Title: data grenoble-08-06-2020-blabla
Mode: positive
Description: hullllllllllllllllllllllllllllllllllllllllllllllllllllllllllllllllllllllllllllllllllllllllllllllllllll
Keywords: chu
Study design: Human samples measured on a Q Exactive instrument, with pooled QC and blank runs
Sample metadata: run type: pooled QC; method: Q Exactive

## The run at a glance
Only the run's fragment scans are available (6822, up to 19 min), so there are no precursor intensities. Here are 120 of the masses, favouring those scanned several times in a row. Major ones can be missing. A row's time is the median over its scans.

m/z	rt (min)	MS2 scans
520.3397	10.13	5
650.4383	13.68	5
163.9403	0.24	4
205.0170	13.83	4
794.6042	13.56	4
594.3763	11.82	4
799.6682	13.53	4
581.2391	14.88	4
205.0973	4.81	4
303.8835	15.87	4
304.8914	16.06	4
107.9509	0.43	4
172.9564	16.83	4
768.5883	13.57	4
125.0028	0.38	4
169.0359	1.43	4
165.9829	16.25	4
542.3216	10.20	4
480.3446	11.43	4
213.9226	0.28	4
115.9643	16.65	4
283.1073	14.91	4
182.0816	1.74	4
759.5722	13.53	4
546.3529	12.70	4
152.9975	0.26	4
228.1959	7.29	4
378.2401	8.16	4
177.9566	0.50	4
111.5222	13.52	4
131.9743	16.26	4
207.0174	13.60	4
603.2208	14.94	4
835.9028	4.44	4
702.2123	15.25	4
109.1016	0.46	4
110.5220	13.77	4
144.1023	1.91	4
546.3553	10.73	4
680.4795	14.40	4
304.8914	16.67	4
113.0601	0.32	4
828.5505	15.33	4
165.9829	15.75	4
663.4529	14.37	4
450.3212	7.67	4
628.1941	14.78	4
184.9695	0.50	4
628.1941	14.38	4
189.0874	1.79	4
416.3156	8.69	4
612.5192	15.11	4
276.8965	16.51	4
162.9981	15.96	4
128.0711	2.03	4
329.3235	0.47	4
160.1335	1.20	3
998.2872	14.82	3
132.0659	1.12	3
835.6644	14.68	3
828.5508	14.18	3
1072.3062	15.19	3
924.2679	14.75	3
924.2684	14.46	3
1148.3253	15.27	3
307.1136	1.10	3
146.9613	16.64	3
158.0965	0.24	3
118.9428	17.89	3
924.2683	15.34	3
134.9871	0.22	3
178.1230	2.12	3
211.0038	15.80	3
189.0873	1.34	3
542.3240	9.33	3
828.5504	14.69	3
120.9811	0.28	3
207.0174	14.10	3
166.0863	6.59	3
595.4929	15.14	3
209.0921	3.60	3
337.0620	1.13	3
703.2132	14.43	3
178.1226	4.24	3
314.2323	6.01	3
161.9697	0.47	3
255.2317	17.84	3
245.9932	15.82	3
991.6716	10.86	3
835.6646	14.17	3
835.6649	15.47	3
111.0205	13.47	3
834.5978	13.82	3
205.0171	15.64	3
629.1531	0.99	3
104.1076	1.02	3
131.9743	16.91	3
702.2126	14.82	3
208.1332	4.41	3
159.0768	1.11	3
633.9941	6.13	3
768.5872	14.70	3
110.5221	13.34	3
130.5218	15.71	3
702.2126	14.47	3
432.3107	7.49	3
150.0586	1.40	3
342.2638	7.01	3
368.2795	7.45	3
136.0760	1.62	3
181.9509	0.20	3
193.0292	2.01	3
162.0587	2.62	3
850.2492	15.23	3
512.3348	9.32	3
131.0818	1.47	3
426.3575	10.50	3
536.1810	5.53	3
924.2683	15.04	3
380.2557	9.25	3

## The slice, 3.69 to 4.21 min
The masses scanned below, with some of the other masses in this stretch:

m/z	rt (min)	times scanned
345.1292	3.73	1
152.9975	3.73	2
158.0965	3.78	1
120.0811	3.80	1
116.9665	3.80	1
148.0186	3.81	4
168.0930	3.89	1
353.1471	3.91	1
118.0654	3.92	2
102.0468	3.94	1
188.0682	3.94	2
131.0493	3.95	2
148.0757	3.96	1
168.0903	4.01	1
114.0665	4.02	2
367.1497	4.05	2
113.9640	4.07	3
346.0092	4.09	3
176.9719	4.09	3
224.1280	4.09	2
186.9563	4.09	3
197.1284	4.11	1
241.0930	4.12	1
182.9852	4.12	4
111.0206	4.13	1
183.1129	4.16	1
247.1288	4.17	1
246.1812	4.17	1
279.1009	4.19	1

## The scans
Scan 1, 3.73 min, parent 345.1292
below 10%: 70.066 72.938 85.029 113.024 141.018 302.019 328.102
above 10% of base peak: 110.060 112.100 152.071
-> [M+NH4]+ of C14H17NO8: Acetaminophen glucuronide, CC(=O)Nc1ccc(OC2OC(C(=O)O)C(O)C(O)C2O)cc1, or an isomer much like it. (p = 0.95). Class: Organooxygen compounds.
Ranked candidates for C14H17NO8 [M+NH4]+:
Acetaminophen glucuronide, CC(=O)Nc1ccc(OC2OC(C(=O)O)C(O)C(O)C2O)cc1, p=0.46
something else, p=0.54

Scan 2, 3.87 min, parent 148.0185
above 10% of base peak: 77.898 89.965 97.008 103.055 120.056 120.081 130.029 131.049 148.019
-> No annotation.

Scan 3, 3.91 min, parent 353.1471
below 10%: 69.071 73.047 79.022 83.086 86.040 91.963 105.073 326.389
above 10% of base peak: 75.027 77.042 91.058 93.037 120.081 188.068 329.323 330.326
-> Peaks explained: 188.068 C9H11NNaO2+, 120.081 C8H10N+, 83.086 C6H11+, 69.071 C5H9+. Best ion formula, uncertain: C18H22N2NaO4+.

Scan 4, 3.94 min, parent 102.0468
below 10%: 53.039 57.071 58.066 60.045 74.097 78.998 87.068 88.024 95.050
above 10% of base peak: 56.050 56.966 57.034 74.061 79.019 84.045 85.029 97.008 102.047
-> No confident match or formula.

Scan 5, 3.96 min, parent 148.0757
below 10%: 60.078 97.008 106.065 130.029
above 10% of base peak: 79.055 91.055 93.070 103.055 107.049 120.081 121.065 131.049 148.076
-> Ion formula C9H10NO+; adduct and structure open. (p = 1.00)

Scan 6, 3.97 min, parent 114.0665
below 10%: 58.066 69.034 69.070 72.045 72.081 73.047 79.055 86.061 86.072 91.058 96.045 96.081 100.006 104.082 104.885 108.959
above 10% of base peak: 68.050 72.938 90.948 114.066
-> Precursor loses CO to 86.072. Assigned ions: 86.072 C3H8N3+, 72.045 C3H6NO+. Best ion formula, uncertain: C4H8N3O+.

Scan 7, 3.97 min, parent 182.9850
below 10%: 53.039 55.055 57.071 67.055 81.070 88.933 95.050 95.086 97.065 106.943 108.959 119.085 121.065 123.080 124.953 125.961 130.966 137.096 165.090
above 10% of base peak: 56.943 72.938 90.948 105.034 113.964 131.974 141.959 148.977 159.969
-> Reads as inorganic or metal-containing ion. A better scan would help confirm this. (p = 0.73)

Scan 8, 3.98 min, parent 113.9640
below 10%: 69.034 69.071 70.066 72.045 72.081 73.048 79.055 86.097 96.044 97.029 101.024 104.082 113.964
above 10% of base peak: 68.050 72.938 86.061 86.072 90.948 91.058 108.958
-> Likely iron adduct ion: FeC2H4NO+. (p = 0.97)

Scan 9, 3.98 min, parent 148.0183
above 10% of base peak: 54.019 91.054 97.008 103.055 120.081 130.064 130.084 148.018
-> No confident match or formula.

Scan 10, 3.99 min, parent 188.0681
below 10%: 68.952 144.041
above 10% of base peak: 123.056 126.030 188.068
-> Ion formula C9H11NNaO2+; adduct and structure open. This ion alone may not settle the call.

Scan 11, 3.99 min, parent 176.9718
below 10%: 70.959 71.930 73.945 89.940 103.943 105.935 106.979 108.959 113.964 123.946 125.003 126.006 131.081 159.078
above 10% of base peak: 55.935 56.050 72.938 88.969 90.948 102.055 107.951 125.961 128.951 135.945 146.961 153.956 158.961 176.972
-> Reads as inorganic or metal-containing ion. (p = 0.80)

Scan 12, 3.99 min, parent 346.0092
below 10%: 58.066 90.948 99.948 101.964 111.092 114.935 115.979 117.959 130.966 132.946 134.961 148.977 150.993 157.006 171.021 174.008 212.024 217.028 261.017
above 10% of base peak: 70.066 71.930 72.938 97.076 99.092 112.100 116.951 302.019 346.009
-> Likely iron adduct ion: FeC10H14N2O8+. (p = 0.67)

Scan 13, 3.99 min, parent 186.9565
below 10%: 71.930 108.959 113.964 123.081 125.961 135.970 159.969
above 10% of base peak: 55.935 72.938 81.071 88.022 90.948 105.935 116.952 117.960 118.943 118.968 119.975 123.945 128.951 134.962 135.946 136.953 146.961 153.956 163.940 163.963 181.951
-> Reads as inorganic or metal-containing ion. (p = 0.80)

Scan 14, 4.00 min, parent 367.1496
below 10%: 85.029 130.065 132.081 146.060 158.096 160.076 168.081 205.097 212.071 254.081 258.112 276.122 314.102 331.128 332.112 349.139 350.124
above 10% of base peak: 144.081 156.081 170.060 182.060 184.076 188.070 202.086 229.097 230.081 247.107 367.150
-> The ion at 184.076 would be the monomer if this is a proton-bound dimer. Precursor loses NH3 to 350.124, C6H10O5 to 205.097. By mass alone: 156.081 C11H10N+, 144.081 C10H10N+, 132.081 C9H10N+, 130.065 C9H8N+, 85.029 C4H5O2+.

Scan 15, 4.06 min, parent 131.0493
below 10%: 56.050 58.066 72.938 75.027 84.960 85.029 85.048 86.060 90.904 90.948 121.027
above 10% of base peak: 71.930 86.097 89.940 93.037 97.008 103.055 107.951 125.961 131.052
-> Precursor loses CO to 103.055. By mass alone: 103.055 C8H7+.

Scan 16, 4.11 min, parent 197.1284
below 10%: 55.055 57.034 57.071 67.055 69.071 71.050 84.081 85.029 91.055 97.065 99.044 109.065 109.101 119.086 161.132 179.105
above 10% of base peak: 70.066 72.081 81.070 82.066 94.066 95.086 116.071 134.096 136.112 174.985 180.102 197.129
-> Fragment formulas: 180.102 C10H14NO2+, 82.066 C5H8N+, 72.081 C4H10N+, 70.066 C4H8N+. Ion formula C10H17N2O2+; adduct and structure open. (p = 1.00)

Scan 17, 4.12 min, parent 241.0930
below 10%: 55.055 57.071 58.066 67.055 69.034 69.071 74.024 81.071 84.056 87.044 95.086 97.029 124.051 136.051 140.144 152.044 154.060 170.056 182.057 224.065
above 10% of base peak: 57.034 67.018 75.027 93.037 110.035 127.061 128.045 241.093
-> Ion C9H13N4O4+, likely [M+H]+ of C9H12N4O4; structure open. (p = 0.89).
Ranked candidates:
Acadesine, NC(=O)c1ncn(C2OC(CO)C(O)C2O)c1N as [M+H-H2O]+, p=0.08
NC(=O)c1ncn(C2=CC(O)C(CO)O2)c1N as [M+H]+ (in silico), p=0.05
NC(=O)c1ncn(C2OC(CO)C3OC32)c1N as [M+H]+ (in silico), p=0.03
something else, p=0.84

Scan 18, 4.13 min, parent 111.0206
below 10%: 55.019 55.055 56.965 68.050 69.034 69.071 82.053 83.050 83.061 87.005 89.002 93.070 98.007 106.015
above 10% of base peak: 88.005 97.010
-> Not annotated.

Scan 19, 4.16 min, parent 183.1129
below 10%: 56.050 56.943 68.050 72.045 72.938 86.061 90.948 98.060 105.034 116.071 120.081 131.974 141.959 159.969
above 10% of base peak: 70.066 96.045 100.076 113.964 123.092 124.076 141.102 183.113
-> Assigned product ions: 141.102 C7H13N2O+, 124.076 C7H10NO+, 123.092 C7H11N2+, 100.076 C5H10NO+, 96.045 C5H6NO+, 70.066 C4H8N+. Ion formula C9H15N2O2+; adduct and structure open. (p = 0.97).
Ranked candidates for C9H14N2O2 [M+H]+:
CC(=O)NCCCN1CC=CC1=O (in silico), p=0.09
CC#CC(=O)NCCCNC(C)=O (in silico), p=0.04
something else, p=0.87

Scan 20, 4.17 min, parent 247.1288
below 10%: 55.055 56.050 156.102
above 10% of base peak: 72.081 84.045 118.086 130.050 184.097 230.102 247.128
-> Precursor loses NH3 to 230.102, C5H7NO3 to 118.086. [M+H]+ of C10H18N2O5, probably gamma-glutamylvaline, CC(C)C(NC(=O)CCC(N)C(=O)O)C(=O)O. (p = 0.71). Class: Carboxylic acids and derivatives.
Ranked candidates for C10H18N2O5 [M+H]+:
gamma-glutamylvaline, CC(C)C(NC(=O)CCC(N)C(=O)O)C(=O)O, p=0.71
2-amino-5-[[(1S)-1-carboxybutyl]amino]-5-oxopentanoic acid, CCCC(NC(=O)CCC(N)C(=O)O)C(=O)O, p=0.04
something else, p=0.25

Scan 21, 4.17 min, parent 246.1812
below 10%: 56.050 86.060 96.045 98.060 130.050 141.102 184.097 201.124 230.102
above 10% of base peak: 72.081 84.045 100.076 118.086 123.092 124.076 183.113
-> Best ion formula, uncertain: C11H24N3O3+. This ion alone may not settle the call. (p = 0.67)

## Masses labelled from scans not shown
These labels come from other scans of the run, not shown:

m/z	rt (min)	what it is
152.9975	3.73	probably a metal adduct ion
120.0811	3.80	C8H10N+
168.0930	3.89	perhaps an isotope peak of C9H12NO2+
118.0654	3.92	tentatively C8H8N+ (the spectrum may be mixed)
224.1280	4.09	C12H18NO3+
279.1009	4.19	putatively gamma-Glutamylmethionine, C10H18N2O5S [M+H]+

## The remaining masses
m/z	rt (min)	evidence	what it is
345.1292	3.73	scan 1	Acetaminophen glucuronide or an isomer, C14H17NO8 [M+NH4]+
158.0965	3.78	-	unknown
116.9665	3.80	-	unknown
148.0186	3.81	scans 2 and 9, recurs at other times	unknown (perhaps background, or a peak's tail)
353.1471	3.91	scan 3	tentatively C18H22N2NaO4+
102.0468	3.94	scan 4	unknown
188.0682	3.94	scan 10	probably C9H11NNaO2+
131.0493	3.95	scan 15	unknown
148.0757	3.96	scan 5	C9H10NO+
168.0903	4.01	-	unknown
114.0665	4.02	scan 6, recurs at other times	tentatively C4H8N3O+ (perhaps background, or a peak's tail)
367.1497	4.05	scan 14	unknown
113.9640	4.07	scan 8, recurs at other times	probably an iron adduct ion (perhaps background, or a peak's tail)
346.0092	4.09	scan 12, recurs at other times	probably an iron adduct ion (perhaps background, or a peak's tail)
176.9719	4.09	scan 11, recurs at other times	probably an inorganic or metal-containing ion (perhaps background, or a peak's tail)
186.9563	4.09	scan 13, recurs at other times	probably an inorganic or metal-containing ion (perhaps background, or a peak's tail)
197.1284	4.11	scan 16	C10H17N2O2+
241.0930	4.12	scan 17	probably C9H12N4O4 [M+H]+
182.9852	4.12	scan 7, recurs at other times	probably an inorganic or metal-containing ion (perhaps background, or a peak's tail)
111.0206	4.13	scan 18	unknown
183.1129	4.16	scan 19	C9H15N2O2+
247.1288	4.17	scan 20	likely gamma-glutamylvaline, C10H18N2O5 [M+H]+
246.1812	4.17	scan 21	tentatively C11H24N3O3+